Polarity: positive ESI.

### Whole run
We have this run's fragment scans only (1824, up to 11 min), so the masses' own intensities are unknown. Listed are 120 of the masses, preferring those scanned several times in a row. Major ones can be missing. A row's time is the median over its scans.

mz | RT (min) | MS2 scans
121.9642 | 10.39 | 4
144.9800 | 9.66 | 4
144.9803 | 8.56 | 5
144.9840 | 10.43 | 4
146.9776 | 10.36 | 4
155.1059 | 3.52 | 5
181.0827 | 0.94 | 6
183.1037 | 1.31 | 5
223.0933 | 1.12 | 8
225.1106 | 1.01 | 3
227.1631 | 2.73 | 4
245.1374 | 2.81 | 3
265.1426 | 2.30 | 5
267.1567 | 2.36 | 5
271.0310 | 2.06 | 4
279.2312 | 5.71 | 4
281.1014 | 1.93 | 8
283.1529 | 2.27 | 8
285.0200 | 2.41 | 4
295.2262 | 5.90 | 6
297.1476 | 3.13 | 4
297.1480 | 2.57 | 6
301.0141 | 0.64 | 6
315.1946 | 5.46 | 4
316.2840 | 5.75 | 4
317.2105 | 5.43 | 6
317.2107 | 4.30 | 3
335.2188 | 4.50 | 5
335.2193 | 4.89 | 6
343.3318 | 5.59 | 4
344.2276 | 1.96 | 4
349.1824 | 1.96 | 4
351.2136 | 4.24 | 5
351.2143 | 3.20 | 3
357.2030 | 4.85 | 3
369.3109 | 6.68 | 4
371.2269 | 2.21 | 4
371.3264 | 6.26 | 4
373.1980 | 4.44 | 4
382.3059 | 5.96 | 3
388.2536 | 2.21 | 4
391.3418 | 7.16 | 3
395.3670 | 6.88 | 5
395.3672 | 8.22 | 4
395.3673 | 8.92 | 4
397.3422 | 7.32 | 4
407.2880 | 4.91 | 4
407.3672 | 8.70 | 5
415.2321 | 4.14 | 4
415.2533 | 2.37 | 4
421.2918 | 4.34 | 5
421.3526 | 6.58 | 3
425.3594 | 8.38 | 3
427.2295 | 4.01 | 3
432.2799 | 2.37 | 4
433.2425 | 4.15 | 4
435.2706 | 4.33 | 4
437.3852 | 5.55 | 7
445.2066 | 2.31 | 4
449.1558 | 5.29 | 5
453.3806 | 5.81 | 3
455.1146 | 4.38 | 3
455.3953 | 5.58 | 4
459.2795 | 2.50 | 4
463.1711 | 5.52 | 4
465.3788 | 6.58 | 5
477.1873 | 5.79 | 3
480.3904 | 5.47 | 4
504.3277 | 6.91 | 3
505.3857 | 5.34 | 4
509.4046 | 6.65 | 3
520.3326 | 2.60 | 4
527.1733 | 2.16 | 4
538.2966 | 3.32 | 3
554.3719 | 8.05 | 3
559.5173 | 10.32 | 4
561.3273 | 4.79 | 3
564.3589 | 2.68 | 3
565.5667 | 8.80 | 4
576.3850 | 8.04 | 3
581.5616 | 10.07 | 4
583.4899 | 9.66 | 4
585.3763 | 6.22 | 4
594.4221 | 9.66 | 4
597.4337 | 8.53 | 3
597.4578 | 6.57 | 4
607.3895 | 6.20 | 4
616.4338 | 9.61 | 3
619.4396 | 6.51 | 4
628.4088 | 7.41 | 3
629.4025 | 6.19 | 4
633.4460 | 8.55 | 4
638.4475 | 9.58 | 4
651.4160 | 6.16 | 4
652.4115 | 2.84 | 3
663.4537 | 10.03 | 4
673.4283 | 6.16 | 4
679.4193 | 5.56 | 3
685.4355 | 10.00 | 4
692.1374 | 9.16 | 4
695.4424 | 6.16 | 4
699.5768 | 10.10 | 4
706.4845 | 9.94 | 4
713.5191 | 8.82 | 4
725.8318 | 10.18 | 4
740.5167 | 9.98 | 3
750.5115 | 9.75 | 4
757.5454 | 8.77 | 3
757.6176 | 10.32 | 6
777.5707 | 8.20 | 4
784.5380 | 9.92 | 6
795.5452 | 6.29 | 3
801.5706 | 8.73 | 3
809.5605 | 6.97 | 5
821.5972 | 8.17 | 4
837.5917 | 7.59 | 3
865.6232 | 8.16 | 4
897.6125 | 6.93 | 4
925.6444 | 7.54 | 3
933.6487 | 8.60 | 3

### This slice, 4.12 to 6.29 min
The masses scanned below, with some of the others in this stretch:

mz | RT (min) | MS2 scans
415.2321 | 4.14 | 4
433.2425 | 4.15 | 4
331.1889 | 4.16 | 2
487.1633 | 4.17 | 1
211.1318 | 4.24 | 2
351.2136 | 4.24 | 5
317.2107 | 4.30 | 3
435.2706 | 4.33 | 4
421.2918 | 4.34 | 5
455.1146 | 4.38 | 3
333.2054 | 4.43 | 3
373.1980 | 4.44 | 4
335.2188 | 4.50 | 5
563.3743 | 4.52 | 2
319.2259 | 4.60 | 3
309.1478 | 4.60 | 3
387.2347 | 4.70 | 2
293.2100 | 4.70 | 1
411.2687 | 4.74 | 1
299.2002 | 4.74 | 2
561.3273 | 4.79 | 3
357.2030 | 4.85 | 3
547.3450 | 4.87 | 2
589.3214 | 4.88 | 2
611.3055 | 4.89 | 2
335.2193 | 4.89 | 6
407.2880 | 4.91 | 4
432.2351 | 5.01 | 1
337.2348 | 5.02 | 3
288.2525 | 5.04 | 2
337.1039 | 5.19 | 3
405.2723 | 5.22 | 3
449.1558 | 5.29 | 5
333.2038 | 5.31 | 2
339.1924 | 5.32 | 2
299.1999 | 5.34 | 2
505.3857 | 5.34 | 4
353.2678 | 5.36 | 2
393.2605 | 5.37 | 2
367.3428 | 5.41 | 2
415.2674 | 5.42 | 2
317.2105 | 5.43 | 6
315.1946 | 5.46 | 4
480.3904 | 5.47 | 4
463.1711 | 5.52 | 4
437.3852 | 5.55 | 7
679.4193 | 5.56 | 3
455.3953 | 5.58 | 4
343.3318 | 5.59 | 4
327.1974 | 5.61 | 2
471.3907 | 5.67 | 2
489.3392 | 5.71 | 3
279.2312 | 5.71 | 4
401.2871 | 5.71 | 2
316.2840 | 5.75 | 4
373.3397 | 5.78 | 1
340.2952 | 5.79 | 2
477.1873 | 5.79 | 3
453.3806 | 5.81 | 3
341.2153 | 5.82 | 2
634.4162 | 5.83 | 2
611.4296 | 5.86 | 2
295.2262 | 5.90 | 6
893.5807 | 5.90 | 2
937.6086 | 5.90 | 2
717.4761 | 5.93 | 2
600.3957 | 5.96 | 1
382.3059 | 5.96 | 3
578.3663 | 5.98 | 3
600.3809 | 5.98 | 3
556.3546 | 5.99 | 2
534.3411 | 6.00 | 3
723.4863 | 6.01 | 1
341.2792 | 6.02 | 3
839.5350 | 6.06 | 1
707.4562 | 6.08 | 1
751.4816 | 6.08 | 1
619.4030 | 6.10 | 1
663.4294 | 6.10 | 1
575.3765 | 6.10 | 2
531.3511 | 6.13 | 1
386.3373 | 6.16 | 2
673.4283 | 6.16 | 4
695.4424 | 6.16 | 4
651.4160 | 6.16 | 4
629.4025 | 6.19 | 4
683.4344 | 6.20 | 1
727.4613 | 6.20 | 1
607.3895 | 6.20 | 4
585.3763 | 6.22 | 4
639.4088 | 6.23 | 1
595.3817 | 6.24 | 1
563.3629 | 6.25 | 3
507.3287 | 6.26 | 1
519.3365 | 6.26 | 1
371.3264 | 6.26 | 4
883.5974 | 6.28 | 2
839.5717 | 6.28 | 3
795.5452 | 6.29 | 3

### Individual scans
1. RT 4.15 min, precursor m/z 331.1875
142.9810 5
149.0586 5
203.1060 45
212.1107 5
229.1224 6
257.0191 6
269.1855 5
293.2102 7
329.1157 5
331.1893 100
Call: Best ion formula, uncertain: C18H28NaO4+.
Fragment ions:
  m/z 149.0586 C9H9O2+
  m/z 203.1060 C13H15O2+
  m/z 229.1224 C15H17O2+
  m/z 331.1893 C18H28NaO4+ (precursor)
Candidates for C18H28O4 [M+Na]+, with the chance of each:
  5-O-Methylembelin, CCCCCCCCCCCC1=C(O)C(=O)C=C(OC)C1=O (10%)
  something else (90%)

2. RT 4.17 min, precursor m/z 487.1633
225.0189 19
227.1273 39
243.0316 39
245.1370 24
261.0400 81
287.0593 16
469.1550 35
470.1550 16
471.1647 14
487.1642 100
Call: Formula C21H20F2N8O4 ([M+H]+), rings plus double bonds: 15. No structure assigned.
Fragment ions:
  m/z 469.1550 C21H19F2N8O3+ (loss of H2O)
  m/z 487.1642 C21H21F2N8O4+ (precursor)

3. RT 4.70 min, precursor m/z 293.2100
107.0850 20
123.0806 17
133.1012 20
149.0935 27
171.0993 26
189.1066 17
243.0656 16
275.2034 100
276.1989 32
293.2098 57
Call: Composition C18H29O3+; not identified further. A better scan would help confirm this.

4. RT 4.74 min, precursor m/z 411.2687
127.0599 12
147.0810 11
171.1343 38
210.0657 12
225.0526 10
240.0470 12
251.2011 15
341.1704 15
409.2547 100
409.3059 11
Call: Not annotated.

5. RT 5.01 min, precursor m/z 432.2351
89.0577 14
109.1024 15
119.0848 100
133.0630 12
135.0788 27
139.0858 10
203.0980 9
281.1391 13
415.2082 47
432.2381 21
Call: Best ion formula, uncertain: C23H31N5NaO2+. A better scan would help confirm this.
Fragment ions:
  m/z 119.0848 C9H11+
  m/z 135.0788 C7H9N3+•
  m/z 139.0858 C7H11N2O+
  m/z 281.1391 C16H17N4O+
  m/z 415.2082 C23H28N4NaO2+ (loss of NH3)
  m/z 432.2381 C23H31N5NaO2+ (precursor)

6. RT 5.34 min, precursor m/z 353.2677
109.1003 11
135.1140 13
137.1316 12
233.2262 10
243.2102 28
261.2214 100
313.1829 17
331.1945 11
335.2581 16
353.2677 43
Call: C21H36O4, [M+H]+: MG 18:3 or an isomer (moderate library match). Double-bond position and branching are not determined. Compound class: monoacylglycerol.
Fragment ions:
  m/z 109.1003 C8H13+
  m/z 137.1316 C10H17+
  m/z 233.2262 C17H29+
  m/z 243.2102 C18H27+
  m/z 261.2214 C18H29O+ (loss of C3H8O3)
  m/z 335.2581 C21H35O3+ (loss of H2O)
  m/z 353.2677 C21H37O4+ (precursor)

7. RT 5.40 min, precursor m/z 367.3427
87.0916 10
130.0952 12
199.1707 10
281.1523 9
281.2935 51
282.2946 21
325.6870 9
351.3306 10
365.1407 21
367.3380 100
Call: Small ions: 87.0916 C4H11N2+.

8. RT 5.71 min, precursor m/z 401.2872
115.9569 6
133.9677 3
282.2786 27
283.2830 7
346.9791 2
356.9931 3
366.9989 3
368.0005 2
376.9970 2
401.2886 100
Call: Best ion formula, uncertain: C20H42NaO6+. This ion alone may not settle the call.

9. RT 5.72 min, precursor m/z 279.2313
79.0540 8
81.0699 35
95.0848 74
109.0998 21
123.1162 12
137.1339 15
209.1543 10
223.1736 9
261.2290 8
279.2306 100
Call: Composition C18H31O2+; not identified further. A better scan would help confirm this.
Fragment ions:
  m/z 79.0540 C6H7+
  m/z 81.0699 C6H9+
  m/z 95.0848 C7H11+
  m/z 123.1162 C9H15+
  m/z 279.2306 C18H31O2+ (precursor)

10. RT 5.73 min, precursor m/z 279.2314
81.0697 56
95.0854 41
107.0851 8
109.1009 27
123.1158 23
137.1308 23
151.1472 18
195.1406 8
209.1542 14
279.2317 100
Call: Composition C18H31O2+; not identified further. Class: Fatty Acyls.
Fragment ions:
  m/z 81.0697 C6H9+
  m/z 95.0854 C7H11+
  m/z 107.0851 C8H11+
  m/z 109.1009 C8H13+
  m/z 123.1158 C9H15+
  m/z 151.1472 C11H19+
  m/z 209.1542 C13H21O2+ (loss of C5H10)
  m/z 279.2317 C18H31O2+ (precursor)

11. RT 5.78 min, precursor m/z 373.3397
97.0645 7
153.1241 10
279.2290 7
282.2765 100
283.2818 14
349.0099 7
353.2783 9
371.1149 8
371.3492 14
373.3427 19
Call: Losses from the precursor: C3H9NO2 to 282.2765. Small ions: 97.0645 C6H9O+.

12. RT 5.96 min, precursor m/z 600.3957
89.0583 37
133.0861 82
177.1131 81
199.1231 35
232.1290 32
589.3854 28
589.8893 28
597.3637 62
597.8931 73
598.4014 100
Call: Small ions: 133.0861 C6H13O3+. Often a marker: 133.0861 (polyethylene glycol unit); isomers are possible.

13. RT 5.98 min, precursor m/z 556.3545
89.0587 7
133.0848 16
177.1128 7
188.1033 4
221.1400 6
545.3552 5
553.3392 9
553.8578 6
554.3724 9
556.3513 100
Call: No annotation.

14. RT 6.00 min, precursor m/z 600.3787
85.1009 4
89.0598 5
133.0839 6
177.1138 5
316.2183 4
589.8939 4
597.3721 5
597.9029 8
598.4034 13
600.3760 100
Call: Small ions: 89.0598 C4H9O2+, 85.1009 C6H13+. Often a marker: 89.0598 (polyethylene glycol unit); isomers are possible.

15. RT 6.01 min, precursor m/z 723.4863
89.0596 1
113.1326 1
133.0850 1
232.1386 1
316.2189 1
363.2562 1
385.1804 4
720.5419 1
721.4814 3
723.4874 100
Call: Composition C35H72NaO13+; not identified further. This ion alone may not settle the call.

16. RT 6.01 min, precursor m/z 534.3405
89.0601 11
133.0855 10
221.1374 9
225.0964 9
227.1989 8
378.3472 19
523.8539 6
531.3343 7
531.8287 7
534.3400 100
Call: Small ions: 133.0855 C6H13O3+, 89.0601 C4H9O2+. Often a marker: 133.0855 (polyethylene glycol unit), 89.0601 (polyethylene glycol unit); isomers are possible.

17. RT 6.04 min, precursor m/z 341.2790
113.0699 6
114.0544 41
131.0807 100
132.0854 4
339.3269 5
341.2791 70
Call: Likely formula C19H36N2O3 ([M+H]+, ion C19H37N2O3+).
Fragment ions:
  m/z 113.0699 C5H9N2O+
  m/z 114.0544 C5H8NO2+
  m/z 131.0807 C5H11N2O2+
  m/z 341.2791 C19H37N2O3+ (precursor)
Candidates for C19H36N2O3 [M+H]+, with the chance of each:
  CCCCCCCCCCCCCC(=O)NCCN1CCOC1=O (in silico) (16%)
  something else (84%)

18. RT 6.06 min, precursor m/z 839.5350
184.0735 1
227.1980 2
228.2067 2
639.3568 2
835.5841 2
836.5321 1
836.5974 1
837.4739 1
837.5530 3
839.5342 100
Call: Best ion formula, uncertain: C40H80NaO16+. This ion alone may not settle the call.

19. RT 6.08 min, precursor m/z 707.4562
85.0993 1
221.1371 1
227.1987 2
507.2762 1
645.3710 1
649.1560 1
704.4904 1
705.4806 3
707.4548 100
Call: Best ion formula, uncertain: C34H68NaO13+. A better scan would help confirm this.

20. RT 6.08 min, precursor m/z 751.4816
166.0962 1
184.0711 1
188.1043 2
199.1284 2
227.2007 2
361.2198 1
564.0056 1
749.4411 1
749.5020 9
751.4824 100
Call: Best ion formula, uncertain: C36H72NaO14+. A better scan would help confirm this.

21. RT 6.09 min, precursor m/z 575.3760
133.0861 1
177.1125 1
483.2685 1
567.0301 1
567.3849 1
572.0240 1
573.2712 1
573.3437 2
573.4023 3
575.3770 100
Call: Best ion formula, uncertain: C28H56NaO10+. A better scan would help confirm this.

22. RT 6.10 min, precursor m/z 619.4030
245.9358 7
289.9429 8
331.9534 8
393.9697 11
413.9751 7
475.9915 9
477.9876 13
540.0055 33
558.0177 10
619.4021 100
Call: Best ion formula, uncertain: C30H60NaO11+.

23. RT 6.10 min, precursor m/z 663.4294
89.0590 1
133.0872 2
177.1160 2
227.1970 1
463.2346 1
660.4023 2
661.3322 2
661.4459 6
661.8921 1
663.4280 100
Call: Best ion formula, uncertain: C32H64NaO12+. This ion alone may not settle the call.

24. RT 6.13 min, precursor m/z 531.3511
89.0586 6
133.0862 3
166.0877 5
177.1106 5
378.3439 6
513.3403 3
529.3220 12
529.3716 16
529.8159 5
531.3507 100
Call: Best ion formula, uncertain: C26H52NaO9+. This ion alone may not settle the call.

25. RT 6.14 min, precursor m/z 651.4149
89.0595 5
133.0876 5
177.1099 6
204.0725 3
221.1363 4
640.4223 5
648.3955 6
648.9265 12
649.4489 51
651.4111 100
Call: Small ions: 89.0595 C4H9O2+.

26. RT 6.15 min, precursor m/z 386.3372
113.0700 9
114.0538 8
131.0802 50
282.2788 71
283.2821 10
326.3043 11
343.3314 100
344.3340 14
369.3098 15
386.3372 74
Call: Likely formula C21H43N3O3 ([M+H]+, ion C21H44N3O3+).
Fragment ions:
  m/z 113.0700 C5H9N2O+
  m/z 114.0538 C5H8NO2+
  m/z 282.2788 C18H36NO+
  m/z 326.3043 C20H40NO2+ (loss of CH4N2O)
  m/z 343.3314 C20H43N2O2+ (loss of HNCO)
  m/z 369.3098 C21H41N2O3+ (loss of NH3)
  m/z 386.3372 C21H44N3O3+ (precursor)
Candidates for C21H43N3O3 [M+H]+, with the chance of each:
  CCCCCCCCCCCCCCCC(=O)NCCN(CCO)C(N)=O (in silico) (21%)
  something else (79%)

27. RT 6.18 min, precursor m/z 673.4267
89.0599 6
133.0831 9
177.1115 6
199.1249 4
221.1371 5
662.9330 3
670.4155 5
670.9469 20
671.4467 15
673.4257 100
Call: Small ions: 89.0599 C4H9O2+. Often a marker: 89.0599 (polyethylene glycol unit); isomers are possible.

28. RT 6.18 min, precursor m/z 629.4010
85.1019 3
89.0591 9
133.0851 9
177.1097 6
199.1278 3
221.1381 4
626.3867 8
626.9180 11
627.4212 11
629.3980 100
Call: Small ions: 89.0591 C4H9O2+. Often a marker: 89.0591 (polyethylene glycol unit); isomers are possible.

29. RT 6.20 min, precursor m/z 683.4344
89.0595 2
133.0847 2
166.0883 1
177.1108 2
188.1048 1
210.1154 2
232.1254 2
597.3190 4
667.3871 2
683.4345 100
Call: Best ion formula, uncertain: C37H63O11+. A better scan would help confirm this.

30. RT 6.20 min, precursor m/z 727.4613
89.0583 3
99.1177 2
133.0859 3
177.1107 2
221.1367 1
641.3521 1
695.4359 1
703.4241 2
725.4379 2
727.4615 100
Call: Best ion formula, uncertain: C39H67O12+. A better scan would help confirm this.

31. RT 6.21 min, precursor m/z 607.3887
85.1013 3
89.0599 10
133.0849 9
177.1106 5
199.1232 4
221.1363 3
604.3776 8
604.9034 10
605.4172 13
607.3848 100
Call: Small ions: 89.0599 C4H9O2+, 85.1013 C6H13+. Often a marker: 89.0599 (polyethylene glycol unit); isomers are possible.

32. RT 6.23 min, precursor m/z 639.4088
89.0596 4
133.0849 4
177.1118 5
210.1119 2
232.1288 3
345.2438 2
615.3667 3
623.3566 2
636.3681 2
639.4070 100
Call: Best ion formula, uncertain: C33H60NaO10+. A better scan would help confirm this.

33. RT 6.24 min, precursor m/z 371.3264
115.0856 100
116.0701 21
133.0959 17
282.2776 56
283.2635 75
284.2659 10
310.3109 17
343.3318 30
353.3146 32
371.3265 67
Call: Composition C21H43N2O3+; not identified further.
Fragment ions:
  m/z 115.0856 C5H11N2O+
  m/z 116.0701 C5H10NO2+
  m/z 133.0959 C5H13N2O2+
  m/z 282.2776 C18H36NO+ (loss of C3H7NO2)
  m/z 283.2635 C18H35O2+ (loss of C3H8N2O)
  m/z 310.3109 C20H40NO+ (loss of CH3NO2)
  m/z 343.3318 C20H43N2O2+ (loss of CO)
  m/z 353.3146 C21H41N2O2+ (loss of H2O)
  m/z 371.3265 C21H43N2O3+ (precursor)

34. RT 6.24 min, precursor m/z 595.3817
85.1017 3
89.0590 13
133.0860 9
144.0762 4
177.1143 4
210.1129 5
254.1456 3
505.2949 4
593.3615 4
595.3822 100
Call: Best ion formula, uncertain: C33H55O9+. A better scan would help confirm this.

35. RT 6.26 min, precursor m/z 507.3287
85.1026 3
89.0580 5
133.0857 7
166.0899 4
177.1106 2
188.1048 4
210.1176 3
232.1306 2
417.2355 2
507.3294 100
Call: Composition C27H48NaO7+; not identified further. This ion alone may not settle the call.

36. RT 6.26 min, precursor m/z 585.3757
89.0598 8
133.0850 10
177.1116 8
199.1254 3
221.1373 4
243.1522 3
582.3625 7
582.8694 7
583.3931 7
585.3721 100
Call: Best ion formula, uncertain: C33H54NaO7+. A better scan would help confirm this.

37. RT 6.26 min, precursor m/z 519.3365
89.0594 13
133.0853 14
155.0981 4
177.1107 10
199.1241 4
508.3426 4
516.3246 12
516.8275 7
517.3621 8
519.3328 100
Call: Small ions: 89.0594 C4H9O2+. Often a marker: 89.0594 (polyethylene glycol unit); isomers are possible.

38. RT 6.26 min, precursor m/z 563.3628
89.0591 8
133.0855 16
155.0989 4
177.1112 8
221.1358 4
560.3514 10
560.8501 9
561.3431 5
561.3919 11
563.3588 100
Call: Small ions: 133.0855 C6H13O3+, 89.0591 C4H9O2+. Often a marker: 133.0855 (polyethylene glycol unit), 89.0591 (polyethylene glycol unit); isomers are possible.

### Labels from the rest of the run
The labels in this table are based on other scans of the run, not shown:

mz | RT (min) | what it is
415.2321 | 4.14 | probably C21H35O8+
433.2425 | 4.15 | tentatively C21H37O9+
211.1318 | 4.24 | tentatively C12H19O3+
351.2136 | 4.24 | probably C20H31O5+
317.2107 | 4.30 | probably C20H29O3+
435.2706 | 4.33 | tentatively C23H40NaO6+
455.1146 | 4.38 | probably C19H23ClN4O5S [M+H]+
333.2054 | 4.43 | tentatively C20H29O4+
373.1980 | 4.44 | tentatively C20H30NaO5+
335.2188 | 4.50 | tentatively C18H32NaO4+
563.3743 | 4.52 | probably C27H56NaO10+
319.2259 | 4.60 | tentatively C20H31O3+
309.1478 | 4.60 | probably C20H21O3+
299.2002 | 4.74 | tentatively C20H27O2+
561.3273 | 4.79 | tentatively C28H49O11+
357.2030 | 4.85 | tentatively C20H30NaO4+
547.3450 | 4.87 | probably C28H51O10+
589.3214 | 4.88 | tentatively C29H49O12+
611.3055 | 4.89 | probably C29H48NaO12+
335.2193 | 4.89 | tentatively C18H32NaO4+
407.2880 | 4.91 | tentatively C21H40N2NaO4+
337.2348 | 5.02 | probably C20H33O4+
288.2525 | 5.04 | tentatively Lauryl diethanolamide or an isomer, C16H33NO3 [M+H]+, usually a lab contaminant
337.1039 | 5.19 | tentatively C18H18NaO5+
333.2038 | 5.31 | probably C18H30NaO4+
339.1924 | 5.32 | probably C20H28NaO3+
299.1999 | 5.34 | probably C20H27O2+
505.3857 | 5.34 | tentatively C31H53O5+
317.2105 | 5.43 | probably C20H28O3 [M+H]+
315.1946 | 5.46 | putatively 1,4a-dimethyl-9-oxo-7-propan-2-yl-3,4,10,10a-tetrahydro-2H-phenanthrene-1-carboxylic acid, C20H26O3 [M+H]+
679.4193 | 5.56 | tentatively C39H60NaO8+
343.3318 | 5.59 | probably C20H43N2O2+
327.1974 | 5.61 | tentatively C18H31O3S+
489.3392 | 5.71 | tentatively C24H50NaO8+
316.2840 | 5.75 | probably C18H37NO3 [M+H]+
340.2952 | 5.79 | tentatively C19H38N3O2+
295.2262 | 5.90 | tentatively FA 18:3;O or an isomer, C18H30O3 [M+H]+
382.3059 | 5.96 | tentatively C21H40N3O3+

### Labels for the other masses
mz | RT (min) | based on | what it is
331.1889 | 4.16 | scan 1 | tentatively C18H28NaO4+
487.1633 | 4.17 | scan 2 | probably C21H20F2N8O4 [M+H]+
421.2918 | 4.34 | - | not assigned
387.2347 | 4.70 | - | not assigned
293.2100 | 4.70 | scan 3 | probably C18H29O3+
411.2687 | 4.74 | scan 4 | not assigned
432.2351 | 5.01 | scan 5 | tentatively C23H31N5NaO2+
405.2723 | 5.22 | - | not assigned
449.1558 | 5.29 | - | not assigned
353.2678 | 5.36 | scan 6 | tentatively MG 18:3 or an isomer, C21H36O4 [M+H]+
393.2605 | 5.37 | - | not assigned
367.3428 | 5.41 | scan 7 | not assigned
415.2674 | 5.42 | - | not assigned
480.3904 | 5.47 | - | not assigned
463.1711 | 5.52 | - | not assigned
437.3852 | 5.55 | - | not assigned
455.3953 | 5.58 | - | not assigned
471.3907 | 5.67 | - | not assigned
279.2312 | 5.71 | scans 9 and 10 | probably C18H31O2+
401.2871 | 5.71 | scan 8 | tentatively C20H42NaO6+
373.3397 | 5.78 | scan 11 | not assigned
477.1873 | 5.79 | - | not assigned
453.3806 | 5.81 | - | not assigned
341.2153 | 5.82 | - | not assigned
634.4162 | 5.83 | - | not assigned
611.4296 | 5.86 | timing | probably [2M+Na]+ of the molecule that gives 295.2262 (tentatively FA 18:3;O or an isomer)
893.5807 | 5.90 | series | probably an ethoxylated polymer, one of a series with steps of C2H4O
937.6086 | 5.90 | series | probably an ethoxylated polymer, one of a series with steps of C2H4O
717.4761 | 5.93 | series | probably an ethoxylated polymer, one of a series with steps of C2H4O
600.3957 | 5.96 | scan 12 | not assigned
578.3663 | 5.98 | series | probably an ethoxylated polymer, one of a series with steps of C2H4O
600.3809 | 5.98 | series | probably an ethoxylated polymer, one of a series with steps of C2H4O
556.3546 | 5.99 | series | probably an ethoxylated polymer, one of a series with steps of C2H4O
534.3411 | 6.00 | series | probably an ethoxylated polymer, one of a series with steps of C2H4O
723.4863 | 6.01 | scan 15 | probably C35H72NaO13+
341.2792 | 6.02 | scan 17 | probably C19H36N2O3 [M+H]+
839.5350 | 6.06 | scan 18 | tentatively C40H80NaO16+
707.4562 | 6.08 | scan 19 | tentatively C34H68NaO13+, in a PEG-type series, so probably a contaminant
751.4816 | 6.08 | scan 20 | tentatively C36H72NaO14+, in a PEG-type series, so probably a contaminant
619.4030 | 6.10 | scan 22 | tentatively C30H60NaO11+, in a PEG-type series, so probably a contaminant
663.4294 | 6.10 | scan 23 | tentatively C32H64NaO12+, in a PEG-type series, so probably a contaminant
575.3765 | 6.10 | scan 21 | tentatively C28H56NaO10+, in a PEG-type series, so probably a contaminant
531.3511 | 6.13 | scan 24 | tentatively C26H52NaO9+, in a PEG-type series, so probably a contaminant
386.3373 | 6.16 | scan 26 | probably C21H43N3O3 [M+H]+
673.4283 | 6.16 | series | probably an ethoxylated polymer, one of a series with steps of C2H4O
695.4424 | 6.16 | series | probably an ethoxylated polymer, one of a series with steps of C2H4O
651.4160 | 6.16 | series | probably an ethoxylated polymer, one of a series with steps of C2H4O
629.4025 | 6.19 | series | probably an ethoxylated polymer, one of a series with steps of C2H4O
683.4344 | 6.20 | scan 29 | tentatively C37H63O11+
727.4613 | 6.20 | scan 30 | tentatively C39H67O12+
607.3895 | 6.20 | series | probably an ethoxylated polymer, one of a series with steps of C2H4O
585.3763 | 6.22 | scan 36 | tentatively C33H54NaO7+, in a PEG-type series, so probably a contaminant
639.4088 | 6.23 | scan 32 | tentatively C33H60NaO10+
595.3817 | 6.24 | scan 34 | tentatively C33H55O9+
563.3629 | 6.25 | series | probably an ethoxylated polymer, one of a series with steps of C2H4O
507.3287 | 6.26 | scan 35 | probably C27H48NaO7+
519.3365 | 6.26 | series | probably an ethoxylated polymer, one of a series with steps of C2H4O
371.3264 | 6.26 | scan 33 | C21H43N2O3+
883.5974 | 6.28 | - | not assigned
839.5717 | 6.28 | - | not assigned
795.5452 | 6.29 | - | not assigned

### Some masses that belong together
- At 5.90 min, 2 masses probably come from one molecule, tentatively FA 18:3;O or an isomer (C18H30O3): 295.2262 [M+H]+ and 611.4296 [2M+Na]+.